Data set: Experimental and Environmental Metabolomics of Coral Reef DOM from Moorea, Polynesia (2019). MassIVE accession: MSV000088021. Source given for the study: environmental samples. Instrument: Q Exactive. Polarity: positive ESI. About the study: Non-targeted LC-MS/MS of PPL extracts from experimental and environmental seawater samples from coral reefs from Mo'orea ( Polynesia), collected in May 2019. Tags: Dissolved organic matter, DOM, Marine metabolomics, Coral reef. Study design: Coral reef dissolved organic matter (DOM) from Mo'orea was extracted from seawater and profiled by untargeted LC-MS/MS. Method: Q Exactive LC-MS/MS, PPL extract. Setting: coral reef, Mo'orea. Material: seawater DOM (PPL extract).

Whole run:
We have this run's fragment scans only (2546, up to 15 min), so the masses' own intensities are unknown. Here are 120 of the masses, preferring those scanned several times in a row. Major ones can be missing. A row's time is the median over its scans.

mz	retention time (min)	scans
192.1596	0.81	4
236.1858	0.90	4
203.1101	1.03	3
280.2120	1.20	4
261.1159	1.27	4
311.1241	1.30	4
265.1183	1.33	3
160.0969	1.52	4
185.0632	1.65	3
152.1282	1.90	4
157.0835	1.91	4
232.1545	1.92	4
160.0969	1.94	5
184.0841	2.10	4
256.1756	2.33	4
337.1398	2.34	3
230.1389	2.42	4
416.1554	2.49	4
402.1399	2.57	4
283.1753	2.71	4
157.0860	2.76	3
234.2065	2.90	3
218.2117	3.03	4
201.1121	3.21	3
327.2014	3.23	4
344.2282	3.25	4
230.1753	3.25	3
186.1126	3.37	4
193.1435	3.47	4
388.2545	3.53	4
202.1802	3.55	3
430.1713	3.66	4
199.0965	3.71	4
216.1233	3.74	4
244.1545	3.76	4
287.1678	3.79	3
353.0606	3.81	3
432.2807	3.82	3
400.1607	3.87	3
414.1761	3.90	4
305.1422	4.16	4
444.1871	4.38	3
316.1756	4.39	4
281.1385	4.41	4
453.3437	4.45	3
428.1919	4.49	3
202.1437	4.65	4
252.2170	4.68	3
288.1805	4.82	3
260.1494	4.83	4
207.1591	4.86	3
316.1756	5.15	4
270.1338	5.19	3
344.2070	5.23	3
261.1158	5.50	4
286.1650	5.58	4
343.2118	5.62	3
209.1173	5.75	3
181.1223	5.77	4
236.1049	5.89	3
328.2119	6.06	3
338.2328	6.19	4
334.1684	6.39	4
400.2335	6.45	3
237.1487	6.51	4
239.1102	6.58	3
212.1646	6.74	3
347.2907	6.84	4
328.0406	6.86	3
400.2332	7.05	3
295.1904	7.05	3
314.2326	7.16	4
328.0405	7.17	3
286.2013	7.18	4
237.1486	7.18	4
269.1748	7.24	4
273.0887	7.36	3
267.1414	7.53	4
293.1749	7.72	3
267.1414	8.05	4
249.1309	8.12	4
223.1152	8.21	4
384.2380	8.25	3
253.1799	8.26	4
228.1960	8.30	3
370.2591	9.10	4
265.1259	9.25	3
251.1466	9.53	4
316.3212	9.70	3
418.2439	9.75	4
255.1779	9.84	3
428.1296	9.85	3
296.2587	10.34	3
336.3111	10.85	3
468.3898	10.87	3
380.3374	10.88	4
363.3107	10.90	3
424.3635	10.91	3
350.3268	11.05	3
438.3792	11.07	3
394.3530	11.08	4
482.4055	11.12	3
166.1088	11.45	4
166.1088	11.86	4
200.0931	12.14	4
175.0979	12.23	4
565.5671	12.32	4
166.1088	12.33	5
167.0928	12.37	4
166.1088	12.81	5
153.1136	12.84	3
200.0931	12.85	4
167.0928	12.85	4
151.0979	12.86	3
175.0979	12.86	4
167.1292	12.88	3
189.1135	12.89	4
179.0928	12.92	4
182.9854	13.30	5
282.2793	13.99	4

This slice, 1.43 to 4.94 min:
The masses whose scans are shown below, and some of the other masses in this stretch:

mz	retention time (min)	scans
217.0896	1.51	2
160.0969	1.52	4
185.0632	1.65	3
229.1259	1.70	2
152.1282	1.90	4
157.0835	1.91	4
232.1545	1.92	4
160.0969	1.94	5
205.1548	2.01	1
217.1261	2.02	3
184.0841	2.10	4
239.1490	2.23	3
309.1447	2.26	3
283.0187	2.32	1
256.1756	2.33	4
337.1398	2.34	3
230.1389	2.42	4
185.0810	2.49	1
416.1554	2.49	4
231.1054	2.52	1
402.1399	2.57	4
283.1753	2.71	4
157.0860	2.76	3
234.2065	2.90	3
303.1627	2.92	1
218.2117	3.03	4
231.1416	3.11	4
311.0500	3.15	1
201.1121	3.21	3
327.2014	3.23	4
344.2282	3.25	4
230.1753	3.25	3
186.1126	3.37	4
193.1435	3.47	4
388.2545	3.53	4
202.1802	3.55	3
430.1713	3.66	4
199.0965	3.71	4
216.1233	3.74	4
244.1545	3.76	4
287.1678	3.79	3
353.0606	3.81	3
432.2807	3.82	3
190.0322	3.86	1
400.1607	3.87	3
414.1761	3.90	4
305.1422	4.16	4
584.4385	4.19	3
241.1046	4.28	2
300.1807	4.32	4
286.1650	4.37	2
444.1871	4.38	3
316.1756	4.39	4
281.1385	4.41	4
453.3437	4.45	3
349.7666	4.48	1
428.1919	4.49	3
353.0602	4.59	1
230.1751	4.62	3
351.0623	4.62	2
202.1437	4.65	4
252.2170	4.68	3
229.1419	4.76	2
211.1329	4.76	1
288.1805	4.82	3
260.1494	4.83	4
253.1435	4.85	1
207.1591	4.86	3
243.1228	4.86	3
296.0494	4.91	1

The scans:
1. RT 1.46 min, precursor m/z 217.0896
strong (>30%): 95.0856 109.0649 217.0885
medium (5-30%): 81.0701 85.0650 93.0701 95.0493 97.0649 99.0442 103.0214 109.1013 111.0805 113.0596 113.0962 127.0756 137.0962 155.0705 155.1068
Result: Precursor ion composition C10H17O3S+; no structure assigned.
Fragment ions:
  81.0701 = C6H9+
  85.0650 = C5H9O+
  93.0701 = C7H9+
  95.0493 = C6H7O+
  95.0856 = C7H11+
  97.0649 = C6H9O+
  99.0442 = C5H7O2+
  103.0214 = C4H7OS+
  109.0649 = C7H9O+
  109.1013 = C8H13+
  111.0805 = C7H11O+
  113.0596 = C6H9O2+
  113.0962 = C7H13O+
  127.0756 = C7H11O2+
  137.0962 = C9H13O+
  155.0705 = C8H11O3+
  155.1068 = C9H15O2+
  217.0885 = C10H17O3S+ (precursor)

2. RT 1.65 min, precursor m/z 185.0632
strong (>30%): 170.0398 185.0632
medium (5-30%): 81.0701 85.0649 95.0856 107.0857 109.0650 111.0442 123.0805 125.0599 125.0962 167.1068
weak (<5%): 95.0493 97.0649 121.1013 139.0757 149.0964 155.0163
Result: Composition C9H13O2S+; not identified further.
Fragment ions:
  81.0701 = C6H9+
  85.0649 = C5H9O+
  95.0493 = C6H7O+
  95.0856 = C7H11+
  97.0649 = C6H9O+
  107.0857 = C8H11+
  109.0650 = C7H9O+
  111.0442 = C6H7O2+
  125.0599 = C7H9O2+
  125.0962 = C8H13O+
  139.0757 = C8H11O2+
  155.0163 = C7H7O2S+
  170.0398 = C8H10O2S+•
  185.0632 = C9H13O2S+ (precursor)

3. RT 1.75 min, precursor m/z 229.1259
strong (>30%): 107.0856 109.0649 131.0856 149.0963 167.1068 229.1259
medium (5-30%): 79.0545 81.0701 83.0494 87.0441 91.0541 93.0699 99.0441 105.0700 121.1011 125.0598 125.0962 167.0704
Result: Ion formula probably C12H21O2S+.
Fragment ions:
  79.0545 = C6H7+
  81.0701 = C6H9+
  83.0494 = C5H7O+
  87.0441 = C4H7O2+
  91.0541 = C7H7+
  93.0699 = C7H9+
  99.0441 = C5H7O2+
  105.0700 = C8H9+
  107.0856 = C8H11+
  109.0649 = C7H9O+
  125.0598 = C7H9O2+
  125.0962 = C8H13O+
  131.0856 = C10H11+
  149.0963 = C10H13O+
  167.1068 = C10H15O2+
  229.1259 = C12H21O2S+ (precursor)

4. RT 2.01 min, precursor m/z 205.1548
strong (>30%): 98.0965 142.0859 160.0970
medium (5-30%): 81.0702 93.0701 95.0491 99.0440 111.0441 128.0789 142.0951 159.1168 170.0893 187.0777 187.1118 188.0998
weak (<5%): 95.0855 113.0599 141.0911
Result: Composition C9H21N2O3+; not identified further.
Fragment ions:
  81.0702 = C6H9+
  93.0701 = C7H9+
  95.0491 = C6H7O+
  95.0855 = C7H11+
  98.0965 = C6H12N+
  99.0440 = C5H7O2+
  111.0441 = C6H7O2+
  113.0599 = C6H9O2+
  141.0911 = C8H13O2+
  142.0859 = C7H12NO2+
  160.0970 = C7H14NO3+

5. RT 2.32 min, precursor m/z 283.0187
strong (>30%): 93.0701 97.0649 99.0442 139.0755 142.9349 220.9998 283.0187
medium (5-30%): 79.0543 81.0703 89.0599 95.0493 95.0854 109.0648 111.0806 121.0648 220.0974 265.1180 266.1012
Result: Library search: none. Formula candidates: C13H12ClO3S+, score 0.18. Fragments with one fitting formula: 81.0703 C6H9+, 79.0543 C6H7+.

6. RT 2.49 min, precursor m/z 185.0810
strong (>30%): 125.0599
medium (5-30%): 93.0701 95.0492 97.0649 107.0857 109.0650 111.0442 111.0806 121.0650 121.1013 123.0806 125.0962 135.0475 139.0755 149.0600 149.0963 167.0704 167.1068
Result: Composition C9H13O4+; not identified further.
Fragment ions:
  93.0701 = C7H9+
  95.0492 = C6H7O+
  97.0649 = C6H9O+
  107.0857 = C8H11+
  109.0650 = C7H9O+
  111.0442 = C6H7O2+
  111.0806 = C7H11O+
  121.0650 = C8H9O+
  125.0599 = C7H9O2+
  139.0755 = C8H11O2+
  149.0600 = C9H9O2+
  167.0704 = C9H11O3+

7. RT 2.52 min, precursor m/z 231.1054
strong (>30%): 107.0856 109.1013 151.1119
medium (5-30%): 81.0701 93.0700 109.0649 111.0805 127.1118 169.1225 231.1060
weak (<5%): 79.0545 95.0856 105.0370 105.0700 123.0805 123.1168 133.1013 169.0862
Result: Ion formula probably C11H19O3S+.
Fragment ions:
  81.0701 = C6H9+
  93.0700 = C7H9+
  107.0856 = C8H11+
  109.0649 = C7H9O+
  109.1013 = C8H13+
  111.0805 = C7H11O+
  123.1168 = C9H15+
  127.1118 = C8H15O+
  133.1013 = C10H13+
  151.1119 = C10H15O+
  169.1225 = C10H17O2+
  231.1060 = C11H19O3S+ (precursor)

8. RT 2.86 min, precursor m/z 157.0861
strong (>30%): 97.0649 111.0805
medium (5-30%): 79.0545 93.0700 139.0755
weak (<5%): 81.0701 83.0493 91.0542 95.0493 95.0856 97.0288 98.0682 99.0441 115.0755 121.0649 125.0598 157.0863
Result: C8H13O3+; most likely C8H12O3 as [M+H]+. No structure assigned. Likely class: Lactones.
Fragment ions:
  79.0545 = C6H7+
  93.0700 = C7H9+
  97.0649 = C6H9O+
  111.0805 = C7H11O+
  115.0755 = C6H11O2+
  139.0755 = C8H11O2+
  157.0863 = C8H13O3+ (precursor)
Ranked candidates for C8H12O3 [M+H]+:
  0.14 4-(3-oxobutyl)oxolan-2-one, CC(=O)CCC1COC(=O)C1
  0.07 5-(3-oxobutyl)oxolan-2-one, CC(=O)CCC1CCC(=O)O1
  0.06 5,5-dimethyl-3,3a,6,6a-tetrahydrofuro[3,2-b]furan-2-one, CC1(C)CC2OC(=O)CC2O1
  0.73 other

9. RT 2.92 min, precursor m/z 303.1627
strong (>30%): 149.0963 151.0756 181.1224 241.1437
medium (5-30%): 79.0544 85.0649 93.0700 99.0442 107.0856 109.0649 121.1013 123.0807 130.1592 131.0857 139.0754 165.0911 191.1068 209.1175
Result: Best formula C15H26O4S as [M+H]+; not identified further.
Fragment ions:
  79.0544 = C6H7+
  85.0649 = C5H9O+
  93.0700 = C7H9+
  99.0442 = C5H7O2+
  107.0856 = C8H11+
  109.0649 = C7H9O+
  131.0857 = C10H11+
  139.0754 = C8H11O2+
  149.0963 = C10H13O+
  151.0756 = C9H11O2+
  165.0911 = C10H13O2+
  181.1224 = C11H17O2+
  191.1068 = C12H15O2+
  209.1175 = C12H17O3+
  241.1437 = C13H21O4+

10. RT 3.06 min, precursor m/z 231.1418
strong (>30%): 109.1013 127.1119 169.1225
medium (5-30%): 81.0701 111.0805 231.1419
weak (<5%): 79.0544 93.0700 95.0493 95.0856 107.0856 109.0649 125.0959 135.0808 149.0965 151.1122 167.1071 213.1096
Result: Composition C12H23O2S+; not identified further.
Fragment ions:
  81.0701 = C6H9+
  95.0856 = C7H11+
  107.0856 = C8H11+
  109.1013 = C8H13+
  111.0805 = C7H11O+
  127.1119 = C8H15O+
  169.1225 = C10H17O2+
  231.1419 = C12H23O2S+ (precursor)

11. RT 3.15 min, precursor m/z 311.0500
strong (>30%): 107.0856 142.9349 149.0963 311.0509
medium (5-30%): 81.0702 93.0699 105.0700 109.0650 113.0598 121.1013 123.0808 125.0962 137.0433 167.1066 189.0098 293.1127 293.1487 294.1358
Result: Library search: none. No confident formula. Fragments with one fitting formula: 113.0598 C6H9O2+, 109.0650 C7H9O+, 107.0856 C8H11+, 105.0700 C8H9+, 93.0699 C7H9+, 81.0702 C6H9+.

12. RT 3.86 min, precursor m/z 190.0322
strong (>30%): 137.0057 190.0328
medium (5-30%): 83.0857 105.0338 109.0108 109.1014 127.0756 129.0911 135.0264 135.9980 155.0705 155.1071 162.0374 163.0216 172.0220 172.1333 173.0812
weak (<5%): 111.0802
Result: Ion formula probably C10H8NOS+. This scan alone may not settle the call.
Fragment ions:
  105.0338 = C7H5O+
  109.0108 = C6H5S+
  135.0264 = C8H7S+
  137.0057 = C7H5OS+
  162.0374 = C9H8NS+
  163.0216 = C9H7OS+
  172.0220 = C10H6NS+
  190.0328 = C10H8NOS+ (precursor)

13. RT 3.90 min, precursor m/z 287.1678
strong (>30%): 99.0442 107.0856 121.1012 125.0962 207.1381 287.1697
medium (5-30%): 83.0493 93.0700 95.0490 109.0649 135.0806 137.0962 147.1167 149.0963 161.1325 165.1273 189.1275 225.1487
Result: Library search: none. No confident formula. Fragments with one fitting formula: 165.1273 C11H17O+, 137.0962 C9H13O+, 125.0962 C8H13O+, 109.0649 C7H9O+, 107.0856 C8H11+, 99.0442 C5H7O2+, 95.0490 C6H7O+, 93.0700 C7H9+, 83.0493 C5H7O+.

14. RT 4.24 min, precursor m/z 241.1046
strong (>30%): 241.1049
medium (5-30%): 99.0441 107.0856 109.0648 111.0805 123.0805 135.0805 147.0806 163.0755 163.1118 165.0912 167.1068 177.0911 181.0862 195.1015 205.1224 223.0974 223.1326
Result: C10H18NaO5+; most likely C10H18O5 as [M+Na]+. No structure assigned. Another ion of the same compound would help confirm this.
Fragment ions:
  99.0441 = C5H7O2+
  107.0856 = C8H11+
  109.0648 = C7H9O+
  111.0805 = C7H11O+
  135.0805 = C9H11O+
  147.0806 = C10H11O+
  163.0755 = C10H11O2+
  165.0912 = C10H13O2+
  167.1068 = C10H15O2+
  181.0862 = C10H13O3+
  241.1049 = C10H18NaO5+ (precursor)

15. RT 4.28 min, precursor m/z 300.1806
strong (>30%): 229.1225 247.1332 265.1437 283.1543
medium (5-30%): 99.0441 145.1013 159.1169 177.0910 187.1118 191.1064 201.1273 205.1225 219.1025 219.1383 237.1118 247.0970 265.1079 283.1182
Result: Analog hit: a known compound | C=C1C(=O)OC2C1CCC(C)C1(CCC(=O)O1)C2(C)O | [M+NH4]+ | delta +2.0157 | +H2. Likely C15H22O5, observed as [M+NH4]+. The link is tentative.
Fragment ions:
  99.0441 = C5H7O2+
  145.1013 = C11H13+
  159.1169 = C12H15+
  187.1118 = C13H15O+
  191.1064 = C12H15O2+
  201.1273 = C14H17O+
  205.1225 = C13H17O2+
  219.1383 = C14H19O2+
  229.1225 = C15H17O2+
  247.1332 = C15H19O3+
  265.1437 = C15H21O4+
  283.1543 = C15H23O5+

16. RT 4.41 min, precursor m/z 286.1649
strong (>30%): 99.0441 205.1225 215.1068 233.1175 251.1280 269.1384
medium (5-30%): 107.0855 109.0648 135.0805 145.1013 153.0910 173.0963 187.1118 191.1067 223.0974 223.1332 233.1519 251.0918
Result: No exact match. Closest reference: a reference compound, C=C1C(=O)OC2C1CCC(C)C1(CCC(=O)O1)C2(C)O ([M+NH4]+ 298.1649), shifted by -12.0000 (-C). Likely C14H20O5, observed as [M+NH4]+. Treat the relationship as a lead only.
Fragment ions:
  99.0441 = C5H7O2+
  107.0855 = C8H11+
  135.0805 = C9H11O+
  145.1013 = C11H13+
  153.0910 = C9H13O2+
  173.0963 = C12H13O+
  187.1118 = C13H15O+
  191.1067 = C12H15O2+
  205.1225 = C13H17O2+
  215.1068 = C14H15O2+
  223.1332 = C13H19O3+
  233.1175 = C14H17O3+
  251.1280 = C14H19O4+
  269.1384 = C14H21O5+

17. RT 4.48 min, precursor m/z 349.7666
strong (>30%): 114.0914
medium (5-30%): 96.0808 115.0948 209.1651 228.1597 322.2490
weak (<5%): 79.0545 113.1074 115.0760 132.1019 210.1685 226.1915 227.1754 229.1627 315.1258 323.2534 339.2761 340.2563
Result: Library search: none. No confident formula. Fragments with one fitting formula: 114.0914 C6H12NO+, 96.0808 C6H10N+.

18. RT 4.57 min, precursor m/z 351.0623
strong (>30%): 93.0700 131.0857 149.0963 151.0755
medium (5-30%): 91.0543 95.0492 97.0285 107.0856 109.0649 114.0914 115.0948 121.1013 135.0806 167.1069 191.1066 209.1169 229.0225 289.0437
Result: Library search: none. Formula candidates: C13H16N2NaO6S+, score 0.19. Fragments with one fitting formula: 151.0755 C9H11O2+, 149.0963 C10H13O+, 135.0806 C9H11O+, 131.0857 C10H11+, 114.0914 C6H12NO+, 109.0649 C7H9O+, 107.0856 C8H11+, 97.0285 C5H5O2+, 95.0492 C6H7O+, 93.0700 C7H9+, 91.0543 C7H7+.

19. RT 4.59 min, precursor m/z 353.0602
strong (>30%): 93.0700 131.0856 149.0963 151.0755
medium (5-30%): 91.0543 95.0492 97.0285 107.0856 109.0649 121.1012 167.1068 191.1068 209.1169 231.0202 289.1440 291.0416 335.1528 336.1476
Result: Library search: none. Formula candidates: C13H18N2NaO4S2+, score 0.23. Fragments with one fitting formula: 151.0755 C9H11O2+, 149.0963 C10H13O+, 131.0856 C10H11+, 109.0649 C7H9O+, 107.0856 C8H11+, 97.0285 C5H5O2+, 95.0492 C6H7O+, 93.0700 C7H9+, 91.0543 C7H7+.

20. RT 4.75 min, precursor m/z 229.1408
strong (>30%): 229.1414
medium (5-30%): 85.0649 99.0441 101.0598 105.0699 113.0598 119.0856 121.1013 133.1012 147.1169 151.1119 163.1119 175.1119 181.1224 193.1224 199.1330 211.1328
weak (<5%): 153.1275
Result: C10H22NaO4+; most likely C10H22O4 as [M+Na]+. No structure assigned. Likely class: Organooxygen compounds. Another ion of the same compound would help confirm this.
Fragment ions:
  85.0649 = C5H9O+
  99.0441 = C5H7O2+
  101.0598 = C5H9O2+
  105.0699 = C8H9+
  113.0598 = C6H9O2+
  119.0856 = C9H11+
  133.1012 = C10H13+
  151.1119 = C10H15O+
  153.1275 = C10H17O+
  229.1414 = C10H22NaO4+ (precursor)

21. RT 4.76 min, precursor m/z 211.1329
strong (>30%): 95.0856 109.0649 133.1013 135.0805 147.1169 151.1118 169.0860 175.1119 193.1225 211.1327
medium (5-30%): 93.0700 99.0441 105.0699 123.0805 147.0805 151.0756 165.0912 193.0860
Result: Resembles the [M+H]+ spectrum of Methyl jasmonate (CCC=CCC1C(=O)CCC1CC(=O)OC, m/z 225.1485); the precursor differs by -CH2. That gives C12H18O3 ([M+H]+). The scaffold is a hypothesis.
Fragment ions:
  93.0700 = C7H9+
  95.0856 = C7H11+
  105.0699 = C8H9+
  109.0649 = C7H9O+
  133.1013 = C10H13+
  135.0805 = C9H11O+
  147.1169 = C11H15+
  151.0756 = C9H11O2+
  151.1118 = C10H15O+
  165.0912 = C10H13O2+
  169.0860 = C9H13O3+
  175.1119 = C12H15O+
  193.1225 = C12H17O2+
  211.1327 = C12H19O3+ (precursor)

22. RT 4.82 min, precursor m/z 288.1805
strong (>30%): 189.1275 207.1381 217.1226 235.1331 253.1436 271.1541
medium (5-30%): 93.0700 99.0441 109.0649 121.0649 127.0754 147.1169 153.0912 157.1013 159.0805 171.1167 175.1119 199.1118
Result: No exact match. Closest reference: a known compound, NC(CCCCCC(=O)O)CCCCC(=O)O ([M+H]+ 246.1700), shifted by +42.0106 (+C2H2O). Likely C14H25NO5, observed as [M+H]+. The link is tentative.
Fragment ions:
  93.0700 = C7H9+
  109.0649 = C7H9O+
  121.0649 = C8H9O+
  127.0754 = C7H11O2+
  147.1169 = C11H15+
  157.1013 = C12H13+
  175.1119 = C12H15O+
  189.1275 = C13H17O+
  199.1118 = C14H15O+
  207.1381 = C13H19O2+
  217.1226 = C14H17O2+
  235.1331 = C14H19O3+
  253.1436 = C14H21O4+
  271.1541 = C14H23O5+

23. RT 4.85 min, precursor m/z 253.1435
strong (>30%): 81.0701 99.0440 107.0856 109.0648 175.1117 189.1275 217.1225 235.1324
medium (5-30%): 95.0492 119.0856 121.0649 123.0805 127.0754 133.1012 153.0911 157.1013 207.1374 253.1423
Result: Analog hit: artemisinin | CC1CCC2C(C)C(=O)OC3OC4(C)CCC1C32OO4 | [M+H-H2O]+ | delta -12.0000 | -C. That gives C14H21O4+. The link is tentative.
Fragment ions:
  81.0701 = C6H9+
  95.0492 = C6H7O+
  99.0440 = C5H7O2+
  107.0856 = C8H11+
  109.0648 = C7H9O+
  119.0856 = C9H11+
  121.0649 = C8H9O+
  133.1012 = C10H13+
  153.0911 = C9H13O2+
  175.1117 = C12H15O+
  189.1275 = C13H17O+
  207.1374 = C13H19O2+
  217.1225 = C14H17O2+
  235.1324 = C14H19O3+
  253.1423 = C14H21O4+ (precursor)

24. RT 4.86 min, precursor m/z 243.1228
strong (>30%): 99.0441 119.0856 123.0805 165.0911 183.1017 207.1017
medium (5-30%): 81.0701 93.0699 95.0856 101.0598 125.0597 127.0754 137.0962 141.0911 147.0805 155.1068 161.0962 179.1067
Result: C12H19O5+; most likely C12H18O5 as [M+H]+. No structure assigned.
Fragment ions:
  81.0701 = C6H9+
  93.0699 = C7H9+
  95.0856 = C7H11+
  99.0441 = C5H7O2+
  101.0598 = C5H9O2+
  119.0856 = C9H11+
  125.0597 = C7H9O2+
  127.0754 = C7H11O2+
  137.0962 = C9H13O+
  141.0911 = C8H13O2+
  147.0805 = C10H11O+
  155.1068 = C9H15O2+
  161.0962 = C11H13O+
  165.0911 = C10H13O2+
  179.1067 = C11H15O2+
  183.1017 = C10H15O3+
  207.1017 = C12H15O3+

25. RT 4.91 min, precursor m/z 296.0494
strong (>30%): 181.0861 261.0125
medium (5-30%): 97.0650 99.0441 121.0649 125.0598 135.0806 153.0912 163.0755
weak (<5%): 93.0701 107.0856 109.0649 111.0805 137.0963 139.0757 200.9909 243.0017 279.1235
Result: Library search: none. No confident formula. Losses from the precursor: H2O + NH3 to 261.0125.

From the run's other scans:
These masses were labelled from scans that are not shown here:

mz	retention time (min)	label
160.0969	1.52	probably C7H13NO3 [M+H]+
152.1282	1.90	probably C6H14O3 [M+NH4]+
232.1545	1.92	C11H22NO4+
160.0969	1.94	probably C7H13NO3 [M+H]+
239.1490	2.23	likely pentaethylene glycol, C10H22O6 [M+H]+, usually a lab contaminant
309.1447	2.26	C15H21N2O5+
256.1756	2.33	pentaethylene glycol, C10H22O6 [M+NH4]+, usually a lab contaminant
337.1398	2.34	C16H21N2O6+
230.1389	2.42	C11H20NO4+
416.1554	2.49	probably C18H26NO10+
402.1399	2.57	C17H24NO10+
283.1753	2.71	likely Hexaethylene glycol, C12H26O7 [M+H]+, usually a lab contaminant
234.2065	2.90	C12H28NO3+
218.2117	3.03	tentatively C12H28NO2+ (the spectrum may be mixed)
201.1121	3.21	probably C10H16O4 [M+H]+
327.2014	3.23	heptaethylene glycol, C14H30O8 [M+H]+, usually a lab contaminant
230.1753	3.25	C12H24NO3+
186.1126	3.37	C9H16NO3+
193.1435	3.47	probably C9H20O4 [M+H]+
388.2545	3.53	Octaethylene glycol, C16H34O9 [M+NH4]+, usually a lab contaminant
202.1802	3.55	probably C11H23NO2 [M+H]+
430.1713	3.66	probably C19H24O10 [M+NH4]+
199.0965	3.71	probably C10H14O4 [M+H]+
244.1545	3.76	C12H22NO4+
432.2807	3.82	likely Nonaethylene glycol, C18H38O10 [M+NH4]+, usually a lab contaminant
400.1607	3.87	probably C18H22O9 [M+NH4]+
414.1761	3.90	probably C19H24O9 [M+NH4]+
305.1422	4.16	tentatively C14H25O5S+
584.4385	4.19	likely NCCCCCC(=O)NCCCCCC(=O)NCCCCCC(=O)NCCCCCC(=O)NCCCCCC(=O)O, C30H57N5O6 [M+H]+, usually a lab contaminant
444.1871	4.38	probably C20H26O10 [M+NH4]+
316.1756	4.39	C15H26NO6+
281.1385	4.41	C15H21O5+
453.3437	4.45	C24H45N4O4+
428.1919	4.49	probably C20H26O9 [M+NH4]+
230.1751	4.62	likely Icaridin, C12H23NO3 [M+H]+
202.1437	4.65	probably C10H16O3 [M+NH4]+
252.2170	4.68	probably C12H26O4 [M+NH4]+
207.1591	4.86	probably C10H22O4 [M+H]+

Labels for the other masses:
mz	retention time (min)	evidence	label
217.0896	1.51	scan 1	C10H17O3S+
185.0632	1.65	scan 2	C9H13O2S+
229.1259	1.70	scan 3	tentatively C12H21O2S+
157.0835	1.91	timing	probably [M+Na]+ of the molecule that gives 152.1282 (C6H14O3)
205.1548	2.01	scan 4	C9H21N2O3+
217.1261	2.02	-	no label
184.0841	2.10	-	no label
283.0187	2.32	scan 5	no label
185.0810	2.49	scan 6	C9H13O4+
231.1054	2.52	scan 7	tentatively C11H19O3S+
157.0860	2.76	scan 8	probably C8H12O3 [M+H]+
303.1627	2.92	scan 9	probably C15H26O4S [M+H]+
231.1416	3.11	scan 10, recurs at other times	C12H23O2S+ (perhaps background, or a peak's tail)
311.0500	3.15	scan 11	no label
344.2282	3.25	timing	probably [M+NH4]+ of the molecule that gives 327.2014 (heptaethylene glycol), usually a lab contaminant
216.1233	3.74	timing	probably [M+NH4]+ of the molecule that gives 199.0965 (C10H14O4)
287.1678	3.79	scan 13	no label
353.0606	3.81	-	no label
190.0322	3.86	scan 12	tentatively C10H8NOS+
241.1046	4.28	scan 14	probably C10H18O5 [M+Na]+
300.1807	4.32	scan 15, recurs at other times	probably C15H22O5 [M+NH4]+ (perhaps background, or a peak's tail)
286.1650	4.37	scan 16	probably C14H20O5 [M+NH4]+
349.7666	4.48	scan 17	no label
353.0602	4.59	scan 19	no label
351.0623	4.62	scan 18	no label
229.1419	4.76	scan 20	probably C10H22O4 [M+Na]+
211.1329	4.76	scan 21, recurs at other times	probably C12H18O3 [M+H]+ (perhaps background, or a peak's tail)
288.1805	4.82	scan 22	probably C14H25NO5 [M+H]+
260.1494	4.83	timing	probably [M+NH4]+ of the molecule that gives 243.1228 (C12H18O5)
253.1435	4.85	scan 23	C14H21O4+
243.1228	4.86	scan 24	probably C12H18O5 [M+H]+
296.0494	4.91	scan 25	no label

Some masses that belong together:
- At 1.90 min, 2 masses probably come from one molecule, C6H14O3: 152.1282 [M+NH4]+ and 157.0835 [M+Na]+.
- At 3.23 min, 2 masses probably come from one molecule, heptaethylene glycol (C14H30O8), usually a lab contaminant: 327.2014 [M+H]+ and 344.2282 [M+NH4]+.
- At 3.71 min, 2 masses probably come from one molecule, C10H14O4: 199.0965 [M+H]+ and 216.1233 [M+NH4]+.
- At 4.86 min, 2 masses probably come from one molecule, C12H18O5: 243.1228 [M+H]+ and 260.1494 [M+NH4]+.